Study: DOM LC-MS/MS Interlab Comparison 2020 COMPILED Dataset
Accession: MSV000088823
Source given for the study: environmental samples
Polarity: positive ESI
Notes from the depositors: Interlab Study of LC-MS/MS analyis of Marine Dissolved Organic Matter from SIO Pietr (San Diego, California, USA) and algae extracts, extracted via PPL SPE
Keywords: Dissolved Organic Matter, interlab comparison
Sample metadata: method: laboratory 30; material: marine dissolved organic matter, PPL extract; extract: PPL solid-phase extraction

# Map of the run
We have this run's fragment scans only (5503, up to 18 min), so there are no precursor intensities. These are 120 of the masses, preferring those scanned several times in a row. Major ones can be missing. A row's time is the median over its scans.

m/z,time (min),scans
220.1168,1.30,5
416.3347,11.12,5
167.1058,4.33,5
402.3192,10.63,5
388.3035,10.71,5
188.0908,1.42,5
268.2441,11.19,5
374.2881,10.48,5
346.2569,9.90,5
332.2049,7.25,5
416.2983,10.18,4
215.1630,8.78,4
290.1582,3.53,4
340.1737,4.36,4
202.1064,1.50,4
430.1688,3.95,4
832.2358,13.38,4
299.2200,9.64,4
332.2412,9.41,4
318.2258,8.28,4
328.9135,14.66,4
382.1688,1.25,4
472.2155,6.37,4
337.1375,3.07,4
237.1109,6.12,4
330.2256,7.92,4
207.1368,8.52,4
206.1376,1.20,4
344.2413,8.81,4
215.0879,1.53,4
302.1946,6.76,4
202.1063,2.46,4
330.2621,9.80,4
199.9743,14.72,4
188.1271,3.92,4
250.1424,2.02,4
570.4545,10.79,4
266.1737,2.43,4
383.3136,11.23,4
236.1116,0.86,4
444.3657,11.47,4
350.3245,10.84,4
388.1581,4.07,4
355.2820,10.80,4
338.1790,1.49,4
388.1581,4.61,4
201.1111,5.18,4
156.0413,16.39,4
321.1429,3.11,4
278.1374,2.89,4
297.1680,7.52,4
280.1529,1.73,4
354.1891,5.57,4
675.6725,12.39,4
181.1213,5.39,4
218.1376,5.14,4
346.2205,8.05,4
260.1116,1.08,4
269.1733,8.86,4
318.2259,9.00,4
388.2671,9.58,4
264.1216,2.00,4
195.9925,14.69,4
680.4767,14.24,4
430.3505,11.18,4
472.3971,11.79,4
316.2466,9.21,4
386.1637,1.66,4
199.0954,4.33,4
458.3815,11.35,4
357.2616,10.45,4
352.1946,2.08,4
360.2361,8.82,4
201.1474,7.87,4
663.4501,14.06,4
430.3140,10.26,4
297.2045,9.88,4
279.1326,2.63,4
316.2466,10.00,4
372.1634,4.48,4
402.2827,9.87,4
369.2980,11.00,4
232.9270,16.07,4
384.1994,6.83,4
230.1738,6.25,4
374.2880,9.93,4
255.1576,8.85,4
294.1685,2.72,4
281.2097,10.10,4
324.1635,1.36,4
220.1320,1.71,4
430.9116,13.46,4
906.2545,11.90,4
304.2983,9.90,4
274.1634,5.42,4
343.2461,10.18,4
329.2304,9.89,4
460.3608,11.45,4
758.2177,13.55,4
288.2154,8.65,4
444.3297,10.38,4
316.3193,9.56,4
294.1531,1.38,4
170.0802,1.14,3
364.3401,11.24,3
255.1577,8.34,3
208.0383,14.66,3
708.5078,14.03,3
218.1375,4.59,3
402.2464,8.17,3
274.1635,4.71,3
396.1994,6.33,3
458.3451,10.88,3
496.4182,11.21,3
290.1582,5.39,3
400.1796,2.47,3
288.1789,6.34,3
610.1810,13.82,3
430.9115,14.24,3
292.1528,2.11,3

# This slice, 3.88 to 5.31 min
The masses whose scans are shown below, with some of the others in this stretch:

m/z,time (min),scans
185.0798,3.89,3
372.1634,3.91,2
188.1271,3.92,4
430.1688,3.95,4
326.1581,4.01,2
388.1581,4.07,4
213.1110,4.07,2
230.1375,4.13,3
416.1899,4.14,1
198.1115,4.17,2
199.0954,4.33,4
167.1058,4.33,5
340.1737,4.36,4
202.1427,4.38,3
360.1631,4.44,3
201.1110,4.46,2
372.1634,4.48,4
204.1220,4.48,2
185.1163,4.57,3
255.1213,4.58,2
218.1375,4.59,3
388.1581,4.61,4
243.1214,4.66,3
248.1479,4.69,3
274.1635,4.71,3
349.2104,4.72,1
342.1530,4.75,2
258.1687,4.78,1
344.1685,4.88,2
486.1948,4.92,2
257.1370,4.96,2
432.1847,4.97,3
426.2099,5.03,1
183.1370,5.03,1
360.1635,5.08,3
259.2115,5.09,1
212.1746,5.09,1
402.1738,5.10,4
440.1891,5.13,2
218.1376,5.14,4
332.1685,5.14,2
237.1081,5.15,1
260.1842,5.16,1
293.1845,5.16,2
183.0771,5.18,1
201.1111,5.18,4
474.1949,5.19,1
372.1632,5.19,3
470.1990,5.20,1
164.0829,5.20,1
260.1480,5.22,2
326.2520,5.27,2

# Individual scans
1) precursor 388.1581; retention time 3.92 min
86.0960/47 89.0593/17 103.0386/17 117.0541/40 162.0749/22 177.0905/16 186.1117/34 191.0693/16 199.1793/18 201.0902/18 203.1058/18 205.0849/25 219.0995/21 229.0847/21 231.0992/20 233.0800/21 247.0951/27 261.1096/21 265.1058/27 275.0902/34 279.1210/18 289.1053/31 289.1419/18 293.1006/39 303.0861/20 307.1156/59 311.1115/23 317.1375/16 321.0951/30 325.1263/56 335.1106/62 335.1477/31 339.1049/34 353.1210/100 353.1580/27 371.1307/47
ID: Ion formula C17H26NO9+; adduct and structure open. Likely class: Prenol lipids.
Annotated peaks:
- 371.1307 C17H23O9+ (NH3 lost)
- 353.1210 C17H21O8+ (H2O + NH3 lost)
- 339.1049 C16H19O8+
- 335.1106 C17H19O7+ (2 H2O + NH3 lost)
- 325.1263 C16H21O7+ (CH5NO2 lost)
- 321.0951 C16H17O7+
- 311.1115 C15H19O7+ (C2H7NO2 lost)
- 307.1156 C16H19O6+
- 293.1006 C15H17O6+
- 289.1053 C16H17O5+
- 279.1210 C15H19O5+ (C2H7NO4 lost)
- 275.0902 C15H15O5+
- 265.1058 C14H17O5+ (C3H9NO4 lost)
- 247.0951 C14H15O4+
- 229.0847 C14H13O3+
- 219.0995 C13H15O3+ (C4H11NO6 lost)
- 205.0849 C12H13O3+ (C5H13NO6 lost)
- 203.1058 C13H15O2+ (C4H11NO7 lost)
- 201.0902 C13H13O2+
- 191.0693 C11H11O3+ (C6H15NO6 lost)
- 186.1117 C9H16NO3+
- 177.0905 C11H13O2+
- 162.0749 C6H12NO4+
- 117.0541 C5H9O3+
- 103.0386 C4H7O3+
- 89.0593 C4H9O2+

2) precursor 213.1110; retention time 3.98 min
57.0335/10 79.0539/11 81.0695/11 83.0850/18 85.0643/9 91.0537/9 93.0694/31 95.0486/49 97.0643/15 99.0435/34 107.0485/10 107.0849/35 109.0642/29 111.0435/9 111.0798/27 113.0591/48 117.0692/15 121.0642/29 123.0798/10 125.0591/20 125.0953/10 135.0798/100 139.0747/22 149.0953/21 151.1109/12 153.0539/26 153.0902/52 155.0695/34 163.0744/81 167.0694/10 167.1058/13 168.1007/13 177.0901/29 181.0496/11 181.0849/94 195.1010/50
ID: Ion formula C11H17O4+; adduct and structure open.
Annotated peaks:
- 195.1010 C11H15O3+ (H2O lost)
- 181.0849 C10H13O3+ (CH4O lost)
- 177.0901 C11H13O2+ (2 H2O lost)
- 167.1058 C10H15O2+ (CH2O2 lost)
- 167.0694 C9H11O3+ (C2H6O lost)
- 163.0744 C10H11O2+
- 155.0695 C8H11O3+ (C3H6O lost)
- 153.0902 C9H13O2+ (C2H4O2 lost)
- 153.0539 C8H9O3+ (C3H8O lost)
- 151.1109 C10H15O+ (CH2O3 lost)
- 149.0953 C10H13O+ (CH2O2 + H2O lost)
- 139.0747 C8H11O2+ (C3H6O2 lost)
- 135.0798 C9H11O+ (C2H6O3 lost)
- 125.0953 C8H13O+ (C3H4O3 lost)
- 125.0591 C7H9O2+ (C4H8O2 lost)
- 123.0798 C8H11O+ (C3H6O3 lost)
- 121.0642 C8H9O+ (C3H8O3 lost)
- 117.0692 C9H9+
- 113.0591 C6H9O2+ (C5H8O2 lost)
- 111.0798 C7H11O+ (C4H6O3 lost)
- 111.0435 C6H7O2+ (C5H10O2 lost)
- 109.0642 C7H9O+ (C4H8O3 lost)
- 107.0849 C8H11+ (C3H6O4 lost)
- 107.0485 C7H7O+ (C4H10O3 lost)
- 99.0435 C5H7O2+ (C6H10O2 lost)
- 97.0643 C6H9O+ (C5H8O3 lost)
- 95.0486 C6H7O+ (C5H10O3 lost)
- 93.0694 C7H9+ (C4H8O4 lost)
- 91.0537 C7H7+ (C4H10O4 lost)
- 85.0643 C5H9O+ (C6H8O3 lost)
- 83.0850 C6H11+ (C5H6O4 lost)
- 81.0695 C6H9+ (C5H8O4 lost)
- 79.0539 C6H7+ (C5H10O4 lost)
- 57.0335 C3H5O+ (C8H12O3 lost)

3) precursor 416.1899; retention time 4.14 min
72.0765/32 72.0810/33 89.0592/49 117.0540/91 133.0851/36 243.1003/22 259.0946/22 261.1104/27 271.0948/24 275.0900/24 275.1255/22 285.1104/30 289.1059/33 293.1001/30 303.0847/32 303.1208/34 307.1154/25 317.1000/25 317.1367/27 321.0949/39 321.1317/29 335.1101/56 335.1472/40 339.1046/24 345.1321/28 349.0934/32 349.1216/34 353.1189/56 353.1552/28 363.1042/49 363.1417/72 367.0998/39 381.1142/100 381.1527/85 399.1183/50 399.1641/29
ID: Ion formula C19H30NO9+; adduct and structure open.
Annotated peaks:
- 381.1527 C19H25O8+ (H2O + NH3 lost)
- 363.1417 C19H23O7+ (2 H2O + NH3 lost)
- 345.1321 C19H21O6+
- 339.1046 C16H19O8+
- 335.1472 C18H23O6+
- 335.1101 C17H19O7+
- 321.1317 C17H21O6+
- 321.0949 C16H17O7+
- 317.1367 C18H21O5+
- 317.1000 C17H17O6+
- 307.1154 C16H19O6+
- 303.1208 C17H19O5+
- 303.0847 C16H15O6+
- 289.1059 C16H17O5+
- 285.1104 C17H17O4+
- 275.1255 C16H19O4+
- 271.0948 C16H15O4+
- 133.0851 C6H13O3+
- 117.0540 C5H9O3+
- 89.0592 C4H9O2+

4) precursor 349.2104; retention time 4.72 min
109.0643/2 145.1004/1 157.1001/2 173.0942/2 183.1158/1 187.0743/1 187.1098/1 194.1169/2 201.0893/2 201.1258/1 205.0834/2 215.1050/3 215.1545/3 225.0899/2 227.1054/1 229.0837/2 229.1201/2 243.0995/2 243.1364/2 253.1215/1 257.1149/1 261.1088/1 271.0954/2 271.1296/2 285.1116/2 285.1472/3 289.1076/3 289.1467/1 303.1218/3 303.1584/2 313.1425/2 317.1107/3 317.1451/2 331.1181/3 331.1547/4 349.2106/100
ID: Best ion formula, uncertain: C19H29N2O4+. The call may need more than this one scan.

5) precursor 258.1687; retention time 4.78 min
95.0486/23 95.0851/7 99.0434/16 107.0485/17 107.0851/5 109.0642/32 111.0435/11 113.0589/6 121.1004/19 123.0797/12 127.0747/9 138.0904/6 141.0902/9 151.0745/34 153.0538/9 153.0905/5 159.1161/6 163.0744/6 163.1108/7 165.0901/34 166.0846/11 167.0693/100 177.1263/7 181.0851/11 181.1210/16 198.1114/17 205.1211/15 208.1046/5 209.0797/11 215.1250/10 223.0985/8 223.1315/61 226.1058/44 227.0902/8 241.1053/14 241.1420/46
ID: C13H24NO4+; most likely C13H20O4 as [M+NH4]+. No structure assigned.
Annotated peaks:
- 241.1420 C13H21O4+ (NH3 lost)
- 223.1315 C13H19O3+ (H2O + NH3 lost)
- 205.1211 C13H17O2+ (2 H2O + NH3 lost)
- 198.1114 C10H16NO3+ (C3H8O lost)
- 181.1210 C11H17O2+ (C2H7NO2 lost)
- 181.0851 C10H13O3+
- 177.1263 C12H17O+
- 165.0901 C10H13O2+
- 163.1108 C11H15O+
- 163.0744 C10H11O2+
- 159.1161 C12H15+
- 153.0905 C9H13O2+ (C4H11NO2 lost)
- 141.0902 C8H13O2+ (C5H11NO2 lost)
- 127.0747 C7H11O2+ (C6H13NO2 lost)
- 123.0797 C8H11O+ (C5H13NO3 lost)
- 121.1004 C9H13+ (C4H11NO4 lost)
- 113.0589 C6H9O2+ (C7H15NO2 lost)
- 111.0435 C6H7O2+ (C7H17NO2 lost)
- 109.0642 C7H9O+ (C6H15NO3 lost)
- 107.0851 C8H11+ (C5H13NO4 lost)
- 107.0485 C7H7O+
- 99.0434 C5H7O2+ (C8H17NO2 lost)
- 95.0851 C7H11+ (C6H13NO4 lost)
- 95.0486 C6H7O+ (C7H17NO3 lost)

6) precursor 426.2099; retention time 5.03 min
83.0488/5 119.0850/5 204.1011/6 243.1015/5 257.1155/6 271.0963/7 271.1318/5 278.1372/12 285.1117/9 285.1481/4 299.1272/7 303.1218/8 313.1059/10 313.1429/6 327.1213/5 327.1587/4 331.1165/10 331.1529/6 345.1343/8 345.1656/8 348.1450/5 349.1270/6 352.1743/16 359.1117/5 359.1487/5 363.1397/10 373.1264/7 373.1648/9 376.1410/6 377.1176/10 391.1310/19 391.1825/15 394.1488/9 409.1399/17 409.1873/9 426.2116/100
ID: Best ion formula, uncertain: C21H32NO8+.

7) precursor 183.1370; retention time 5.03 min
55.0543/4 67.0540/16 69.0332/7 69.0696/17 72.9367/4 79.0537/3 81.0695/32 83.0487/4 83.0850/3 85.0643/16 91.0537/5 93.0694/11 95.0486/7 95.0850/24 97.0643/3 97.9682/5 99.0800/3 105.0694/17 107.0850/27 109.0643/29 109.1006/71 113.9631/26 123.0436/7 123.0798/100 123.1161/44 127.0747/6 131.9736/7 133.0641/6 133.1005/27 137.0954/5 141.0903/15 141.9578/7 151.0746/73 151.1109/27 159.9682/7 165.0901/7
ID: C11H19O2+; most likely C11H18O2 as [M+H]+. No structure assigned.
Annotated peaks:
- 151.1109 C10H15O+ (CH4O lost)
- 141.0903 C8H13O2+ (C3H6 lost)
- 137.0954 C9H13O+ (C2H6O lost)
- 133.1005 C10H13+
- 127.0747 C7H11O2+ (C4H8 lost)
- 123.1161 C9H15+ (C2H4O2 lost)
- 123.0798 C8H11O+ (C3H8O lost)
- 109.1006 C8H13+ (C3H6O2 lost)
- 109.0643 C7H9O+ (C4H10O lost)
- 107.0850 C8H11+ (C3H8O2 lost)
- 105.0694 C8H9+
- 95.0850 C7H11+ (C4H8O2 lost)
- 95.0486 C6H7O+ (C5H12O lost)
- 93.0694 C7H9+ (C4H10O2 lost)
- 91.0537 C7H7+
- 85.0643 C5H9O+ (C6H10O lost)
- 81.0695 C6H9+ (C5H10O2 lost)
- 69.0696 C5H9+ (C6H10O2 lost)
- 69.0332 C4H5O+ (C7H14O lost)
- 67.0540 C5H7+ (C6H12O2 lost)

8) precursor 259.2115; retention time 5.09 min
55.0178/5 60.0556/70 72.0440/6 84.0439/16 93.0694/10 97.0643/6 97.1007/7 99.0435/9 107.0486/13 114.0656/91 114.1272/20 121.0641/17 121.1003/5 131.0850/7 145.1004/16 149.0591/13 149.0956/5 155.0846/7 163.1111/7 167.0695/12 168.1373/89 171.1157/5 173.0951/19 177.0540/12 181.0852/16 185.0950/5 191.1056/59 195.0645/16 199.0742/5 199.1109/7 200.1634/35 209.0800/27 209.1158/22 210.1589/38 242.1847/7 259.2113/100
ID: C12H27N4O2+; most likely C12H26N4O2 as [M+H]+. No structure assigned. Likely class: Carboxylic acids and derivatives. This scan alone may not settle the call.
Annotated peaks:
- 259.2113 C12H27N4O2+ precursor
- 242.1847 C12H24N3O2+ (NH3 lost)
- 210.1589 C11H20N3O+
- 200.1634 C11H22NO2+ (CH5N3 lost)
- 168.1373 C10H18NO+ (C2H9N3O lost)
- 131.0850 C10H11+
- 121.1003 C9H13+
- 121.0641 C8H9O+
- 114.1272 C7H16N+ (C5H11N3O2 lost)
- 114.0656 C4H8N3O+ (C8H19NO lost)
- 107.0486 C7H7O+
- 99.0435 C5H7O2+ (C7H20N4 lost)
- 97.1007 C7H13+ (C5H14N4O2 lost)
- 97.0643 C6H9O+ (C6H18N4O lost)
- 93.0694 C7H9+
- 84.0439 C4H6NO+ (C8H21N3O lost)
- 72.0440 C3H6NO+ (C9H21N3O lost)
- 55.0178 C3H3O+

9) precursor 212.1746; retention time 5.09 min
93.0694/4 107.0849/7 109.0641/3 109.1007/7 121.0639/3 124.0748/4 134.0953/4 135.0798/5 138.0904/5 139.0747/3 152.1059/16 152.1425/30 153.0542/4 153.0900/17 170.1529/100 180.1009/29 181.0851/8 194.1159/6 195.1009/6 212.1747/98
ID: Best ion formula, uncertain: C11H22N3O+.
Annotated peaks:
- 212.1747 C11H22N3O+ precursor
- 170.1529 C10H20NO+ (CH2N2 lost)
- 152.1425 C10H18N+ (CH4N2O lost)
- 152.1059 C9H14NO+ (C2H8N2 lost)
- 138.0904 C8H12NO+ (C3H10N2 lost)
- 124.0748 C7H10NO+ (C4H12N2 lost)
- 109.1007 C8H13+ (C3H9N3O lost)
- 107.0849 C8H11+ (C3H11N3O lost)

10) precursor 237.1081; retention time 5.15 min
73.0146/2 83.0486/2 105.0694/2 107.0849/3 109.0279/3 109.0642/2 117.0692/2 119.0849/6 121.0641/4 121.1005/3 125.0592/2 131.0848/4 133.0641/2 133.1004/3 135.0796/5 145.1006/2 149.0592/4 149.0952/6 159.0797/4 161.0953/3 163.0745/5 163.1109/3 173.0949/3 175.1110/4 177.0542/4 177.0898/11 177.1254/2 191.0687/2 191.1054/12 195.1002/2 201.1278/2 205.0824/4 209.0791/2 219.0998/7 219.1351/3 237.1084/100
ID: Ion formula C11H18NaO4+; adduct and structure open. Another ion of the same compound would help confirm this.
Annotated peaks:
- 237.1084 C11H18NaO4+ precursor
- 205.0824 C10H14NaO3+ (CH4O lost)
- 195.1002 C11H15O3+
- 177.0898 C11H13O2+
- 163.1109 C11H15O+
- 163.0745 C10H11O2+
- 161.0953 C11H13O+
- 159.0797 C11H11O+
- 149.0952 C10H13O+
- 149.0592 C9H9O2+
- 145.1006 C11H13+
- 135.0796 C9H11O+
- 133.1004 C10H13+
- 133.0641 C9H9O+
- 131.0848 C10H11+
- 125.0592 C7H9O2+ (C4H9NaO2 lost)
- 121.1005 C9H13+ (C2H5NaO4 lost)
- 121.0641 C8H9O+
- 119.0849 C9H11+
- 117.0692 C9H9+
- 109.0642 C7H9O+ (C4H9NaO3 lost)
- 109.0279 C6H5O2+
- 107.0849 C8H11+ (C3H7NaO4 lost)
- 105.0694 C8H9+
- 83.0486 C5H7O+ (C6H11NaO3 lost)

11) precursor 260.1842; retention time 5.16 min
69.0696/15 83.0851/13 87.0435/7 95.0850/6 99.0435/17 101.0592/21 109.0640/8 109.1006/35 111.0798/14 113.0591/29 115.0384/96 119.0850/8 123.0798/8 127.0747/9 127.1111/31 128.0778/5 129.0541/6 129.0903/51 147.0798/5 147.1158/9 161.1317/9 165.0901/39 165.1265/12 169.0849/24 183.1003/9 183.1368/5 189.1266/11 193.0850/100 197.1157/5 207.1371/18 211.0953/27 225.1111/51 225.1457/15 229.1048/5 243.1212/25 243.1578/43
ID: C13H26NO4+; most likely C13H22O4 as [M+NH4]+. No structure assigned.
Annotated peaks:
- 243.1578 C13H23O4+ (NH3 lost)
- 207.1371 C13H19O2+ (2 H2O + NH3 lost)
- 197.1157 C11H17O3+
- 189.1266 C13H17O+
- 183.1368 C11H19O2+ (C2H7NO2 lost)
- 183.1003 C10H15O3+
- 165.1265 C11H17O+
- 165.0901 C10H13O2+
- 161.1317 C12H17+
- 147.1158 C11H15+
- 147.0798 C10H11O+
- 129.0903 C7H13O2+ (C6H13NO2 lost)
- 129.0541 C6H9O3+ (C7H17NO lost)
- 127.1111 C8H15O+ (C5H11NO3 lost)
- 127.0747 C7H11O2+ (C6H15NO2 lost)
- 123.0798 C8H11O+
- 119.0850 C9H11+
- 115.0384 C5H7O3+ (C8H19NO lost)
- 113.0591 C6H9O2+ (C7H17NO2 lost)
- 111.0798 C7H11O+ (C6H15NO3 lost)
- 109.1006 C8H13+ (C5H13NO4 lost)
- 109.0640 C7H9O+
- 101.0592 C5H9O2+ (C8H17NO2 lost)
- 99.0435 C5H7O2+ (C8H19NO2 lost)
- 95.0850 C7H11+ (C6H15NO4 lost)
- 87.0435 C4H7O2+ (C9H19NO2 lost)
- 83.0851 C6H11+ (C7H15NO4 lost)
- 69.0696 C5H9+ (C8H17NO4 lost)

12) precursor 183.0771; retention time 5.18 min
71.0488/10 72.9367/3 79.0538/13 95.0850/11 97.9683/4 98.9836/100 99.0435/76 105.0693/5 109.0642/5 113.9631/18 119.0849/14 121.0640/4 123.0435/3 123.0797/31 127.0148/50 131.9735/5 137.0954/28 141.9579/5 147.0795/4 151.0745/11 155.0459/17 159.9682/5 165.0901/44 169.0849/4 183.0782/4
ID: Tentatively Triethyl phosphate, CCOP(=O)(OCC)OCC or a related isomer (C6H15O4P, [M+H]+).

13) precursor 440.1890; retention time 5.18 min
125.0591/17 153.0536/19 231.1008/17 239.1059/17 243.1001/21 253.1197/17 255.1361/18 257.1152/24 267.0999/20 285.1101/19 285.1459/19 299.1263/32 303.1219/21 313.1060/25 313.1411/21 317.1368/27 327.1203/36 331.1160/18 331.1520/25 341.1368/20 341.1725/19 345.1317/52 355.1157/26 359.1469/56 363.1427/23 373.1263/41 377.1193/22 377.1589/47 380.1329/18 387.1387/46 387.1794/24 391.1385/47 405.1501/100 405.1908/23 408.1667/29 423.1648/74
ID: C21H30NO9+; most likely C21H26O9 as [M+NH4]+. No structure assigned.
Annotated peaks:
- 380.1329 C18H22NO8+ (C3H8O lost)
- 373.1263 C20H21O7+
- 363.1427 C19H23O7+ (C2H7NO2 lost)
- 359.1469 C20H23O6+
- 355.1157 C20H19O6+
- 345.1317 C19H21O6+
- 341.1368 C20H21O5+
- 331.1520 C19H23O5+ (C2H7NO4 lost)
- 331.1160 C18H19O6+
- 327.1203 C19H19O5+
- 317.1368 C18H21O5+ (C3H9NO4 lost)
- 313.1411 C19H21O4+
- 313.1060 C18H17O5+
- 303.1219 C17H19O5+ (C4H11NO4 lost)
- 299.1263 C18H19O4+
- 257.1152 C16H17O3+ (C5H13NO6 lost)
- 255.1361 C17H19O2+ (C4H11NO7 lost)
- 243.1001 C15H15O3+ (C6H15NO6 lost)
- 239.1059 C16H15O2+
- 231.1008 C14H15O3+
- 153.0536 C8H9O3+
- 125.0591 C7H9O2+

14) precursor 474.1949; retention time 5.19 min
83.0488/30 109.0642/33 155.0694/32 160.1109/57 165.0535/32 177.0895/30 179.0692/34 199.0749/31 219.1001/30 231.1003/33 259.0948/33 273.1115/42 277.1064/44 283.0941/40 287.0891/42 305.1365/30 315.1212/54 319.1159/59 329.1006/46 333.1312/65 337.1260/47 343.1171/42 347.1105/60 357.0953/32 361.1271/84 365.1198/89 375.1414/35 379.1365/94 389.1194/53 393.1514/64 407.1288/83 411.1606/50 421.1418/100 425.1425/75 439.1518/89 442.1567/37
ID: Ion formula C21H32NO11+; adduct and structure open.
Annotated peaks:
- 425.1425 C20H25O10+
- 393.1514 C20H25O8+
- 379.1365 C19H23O8+
- 375.1414 C20H23O7+
- 361.1271 C19H21O7+
- 357.0953 C19H17O7+
- 347.1105 C18H19O7+
- 337.1260 C17H21O7+ (C4H11NO4 lost)
- 333.1312 C18H21O6+
- 329.1006 C18H17O6+
- 315.1212 C18H19O5+
- 305.1365 C17H21O5+ (C4H11NO6 lost)
- 277.1064 C15H17O5+ (C6H15NO6 lost)
- 259.0948 C15H15O4+
- 231.1003 C14H15O3+
- 219.1001 C13H15O3+
- 199.0749 C13H11O2+
- 179.0692 C10H11O3+
- 177.0895 C11H13O2+
- 165.0535 C9H9O3+
- 160.1109 C11H14N+
- 155.0694 C8H11O3+
- 109.0642 C7H9O+
- 83.0488 C5H7O+

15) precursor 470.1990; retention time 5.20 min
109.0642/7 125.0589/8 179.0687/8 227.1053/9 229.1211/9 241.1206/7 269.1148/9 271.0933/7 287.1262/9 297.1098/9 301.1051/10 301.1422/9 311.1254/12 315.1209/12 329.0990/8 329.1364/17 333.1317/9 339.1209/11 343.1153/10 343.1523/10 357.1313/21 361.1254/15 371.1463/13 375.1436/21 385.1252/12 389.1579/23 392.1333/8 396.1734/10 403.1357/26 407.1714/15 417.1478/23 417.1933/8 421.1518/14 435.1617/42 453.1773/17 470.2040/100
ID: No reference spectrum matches. No confident formula. Mass differences fit H2O + NH3 to 435.1617. By mass alone: 125.0589 C7H9O2+, 109.0642 C7H9O+.

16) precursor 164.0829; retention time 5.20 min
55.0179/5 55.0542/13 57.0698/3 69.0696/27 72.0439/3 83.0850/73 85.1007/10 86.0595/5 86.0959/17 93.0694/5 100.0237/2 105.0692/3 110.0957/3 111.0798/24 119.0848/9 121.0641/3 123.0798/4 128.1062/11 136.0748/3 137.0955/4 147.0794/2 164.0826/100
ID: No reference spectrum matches. No confident formula. Mass differences fit HCl to 128.1062. By mass alone: 128.1062 C7H14NO+, 119.0848 C9H11+, 111.0798 C7H11O+, 93.0694 C7H9+, 86.0959 C5H12N+, 86.0595 C4H8NO+, 85.1007 C6H13+, 83.0850 C6H11+, 69.0696 C5H9+, 55.0542 C4H7+, 55.0179 C3H3O+. Often a marker: 86.0959 (leucine or isoleucine immonium); isomers are possible.

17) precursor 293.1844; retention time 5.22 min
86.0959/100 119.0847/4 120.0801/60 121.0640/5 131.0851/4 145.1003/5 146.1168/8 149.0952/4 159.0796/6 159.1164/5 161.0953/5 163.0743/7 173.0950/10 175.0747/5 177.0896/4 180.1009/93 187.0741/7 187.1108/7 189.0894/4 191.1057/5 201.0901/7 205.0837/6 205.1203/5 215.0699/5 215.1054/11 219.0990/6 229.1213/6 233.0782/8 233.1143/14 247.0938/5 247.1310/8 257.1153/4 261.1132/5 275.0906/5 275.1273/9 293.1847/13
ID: Tentatively COC(=O)C(Cc1ccccc1)NC(=O)C(N)CC(C)C or a related isomer (C16H24N2O3, [M+H]+). Likely class: Carboxylic acids and derivatives.
Annotated peaks:
- 293.1847 C16H25N2O3+ precursor
- 247.1310 C15H19O3+ (CH6N2 lost)
- 229.1213 C15H17O2+
- 215.1054 C14H15O2+
- 205.1203 C13H17O2+ (C3H8N2O lost)
- 201.0901 C13H13O2+
- 191.1057 C12H15O2+ (C4H10N2O lost)
- 187.1108 C13H15O+ (C3H10N2O2 lost)
- 180.1009 C10H14NO2+ (C6H11NO lost)
- 175.0747 C11H11O2+ (C5H14N2O lost)
- 173.0950 C12H13O+ (C4H12N2O2 lost)
- 163.0743 C10H11O2+ (C6H14N2O lost)
- 161.0953 C11H13O+ (C5H12N2O2 lost)
- 159.1164 C12H15+ (C4H10N2O3 lost)
- 159.0796 C11H11O+ (C5H14N2O2 lost)
- 146.1168 C7H16NO2+ (C9H9NO lost)
- 145.1003 C11H13+ (C5H12N2O3 lost)
- 121.0640 C8H9O+ (C8H16N2O2 lost)
- 120.0801 C8H10N+ (C8H15NO3 lost)
- 119.0847 C9H11+ (C7H14N2O3 lost)
- 86.0959 C5H12N+
Candidates for C16H24N2O3 [M+H]+, with the chance of each:
- COC(=O)C(Cc1ccccc1)NC(=O)C(N)CC(C)C: 39%
- not listed: 61%

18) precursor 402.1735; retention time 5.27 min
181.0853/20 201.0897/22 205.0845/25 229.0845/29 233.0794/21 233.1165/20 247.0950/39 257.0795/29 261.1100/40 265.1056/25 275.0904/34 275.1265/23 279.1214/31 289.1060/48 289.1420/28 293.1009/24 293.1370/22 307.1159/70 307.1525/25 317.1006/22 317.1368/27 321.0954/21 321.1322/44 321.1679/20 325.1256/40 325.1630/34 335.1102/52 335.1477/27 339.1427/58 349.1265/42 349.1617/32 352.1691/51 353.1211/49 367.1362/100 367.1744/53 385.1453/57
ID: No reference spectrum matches. Formula candidates: C18H28NO9+ 0.82. Assuming C18H28NO9+: peaks explained: 367.1362 C18H23O8+, 353.1211 C17H21O8+, 349.1265 C18H21O7+, 339.1427 C17H23O7+, 335.1102 C17H19O7+, 325.1630 C17H25O6+, 325.1256 C16H21O7+, 321.1322 C17H21O6+, 321.0954 C16H17O7+, 317.1006 C17H17O6+, 307.1525 C17H23O5+, 307.1159 C16H19O6+, 293.1370 C16H21O5+, 293.1009 C15H17O6+, 289.1420 C17H21O4+, 289.1060 C16H17O5+, 279.1214 C15H19O5+, 275.1265 C16H19O4+, 275.0904 C15H15O5+, 265.1056 C14H17O5+, 261.1100 C15H17O4+, 257.0795 C15H13O4+, 233.1165 C14H17O3+, 205.0845 C12H13O3+, 201.0897 C13H13O2+, 181.0853 C10H13O3+. Mass differences fit H2O + NH3 to 367.1362.

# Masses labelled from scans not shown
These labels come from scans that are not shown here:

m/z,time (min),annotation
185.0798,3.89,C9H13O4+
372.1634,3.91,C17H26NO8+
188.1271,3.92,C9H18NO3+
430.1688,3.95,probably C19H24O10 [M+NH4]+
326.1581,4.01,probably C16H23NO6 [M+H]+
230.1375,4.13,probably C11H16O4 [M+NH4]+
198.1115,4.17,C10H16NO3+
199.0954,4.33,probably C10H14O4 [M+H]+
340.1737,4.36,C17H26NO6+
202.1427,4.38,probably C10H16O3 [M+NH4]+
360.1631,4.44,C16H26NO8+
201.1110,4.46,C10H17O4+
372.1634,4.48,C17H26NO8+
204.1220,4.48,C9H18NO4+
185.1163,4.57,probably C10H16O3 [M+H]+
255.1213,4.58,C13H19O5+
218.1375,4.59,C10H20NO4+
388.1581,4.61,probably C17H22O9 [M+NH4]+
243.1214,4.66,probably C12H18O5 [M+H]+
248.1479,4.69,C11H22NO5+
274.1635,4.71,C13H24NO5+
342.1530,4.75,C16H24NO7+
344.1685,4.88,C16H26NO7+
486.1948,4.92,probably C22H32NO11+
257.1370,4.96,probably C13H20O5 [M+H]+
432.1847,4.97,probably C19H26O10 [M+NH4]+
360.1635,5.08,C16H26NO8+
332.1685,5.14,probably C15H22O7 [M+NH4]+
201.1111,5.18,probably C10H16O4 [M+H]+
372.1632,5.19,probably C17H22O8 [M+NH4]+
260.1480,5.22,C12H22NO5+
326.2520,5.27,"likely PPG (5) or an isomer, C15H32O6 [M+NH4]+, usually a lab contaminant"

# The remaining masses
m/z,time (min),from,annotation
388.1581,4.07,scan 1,C17H26NO9+
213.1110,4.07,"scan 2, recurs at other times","C11H17O4+ (perhaps background, or a peak's tail)"
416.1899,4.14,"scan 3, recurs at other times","C19H30NO9+ (perhaps background, or a peak's tail)"
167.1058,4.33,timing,probably [M+H-H2O]+ of the molecule that gives 202.1427 (C10H16O3)
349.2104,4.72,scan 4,tentatively C19H29N2O4+
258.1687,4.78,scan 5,probably C13H20O4 [M+NH4]+
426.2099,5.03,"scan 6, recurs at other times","tentatively C21H32NO8+ (perhaps background, or a peak's tail)"
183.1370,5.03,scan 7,probably C11H18O2 [M+H]+
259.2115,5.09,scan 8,probably C12H26N4O2 [M+H]+
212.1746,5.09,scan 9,tentatively C11H22N3O+
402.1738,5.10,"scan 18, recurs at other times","unknown (perhaps background, or a peak's tail)"
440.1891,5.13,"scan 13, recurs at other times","probably C21H26O9 [M+NH4]+ (perhaps background, or a peak's tail)"
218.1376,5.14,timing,probably [M+NH4]+ of the molecule that gives 201.1111 (C10H16O4)
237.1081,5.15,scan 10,probably C11H18NaO4+
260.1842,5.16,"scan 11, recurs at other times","probably C13H22O4 [M+NH4]+ (perhaps background, or a peak's tail)"
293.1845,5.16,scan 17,"tentatively COC(=O)C(Cc1ccccc1)NC(=O)C(N)CC(C)C or an isomer, C16H24N2O3 [M+H]+"
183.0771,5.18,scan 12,"tentatively Triethyl phosphate or an isomer, C6H15O4P [M+H]+, usually a lab contaminant"
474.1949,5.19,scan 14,C21H32NO11+
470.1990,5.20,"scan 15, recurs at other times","unknown (perhaps background, or a peak's tail)"
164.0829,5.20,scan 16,unknown

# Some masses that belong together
- At 4.38 min, 2 masses probably come from one molecule, C10H16O3: 202.1427 [M+NH4]+ and 167.1058 [M+H-H2O]+.
- At 5.18 min, 2 masses probably come from one molecule, C10H16O4: 201.1111 [M+H]+ and 218.1376 [M+NH4]+.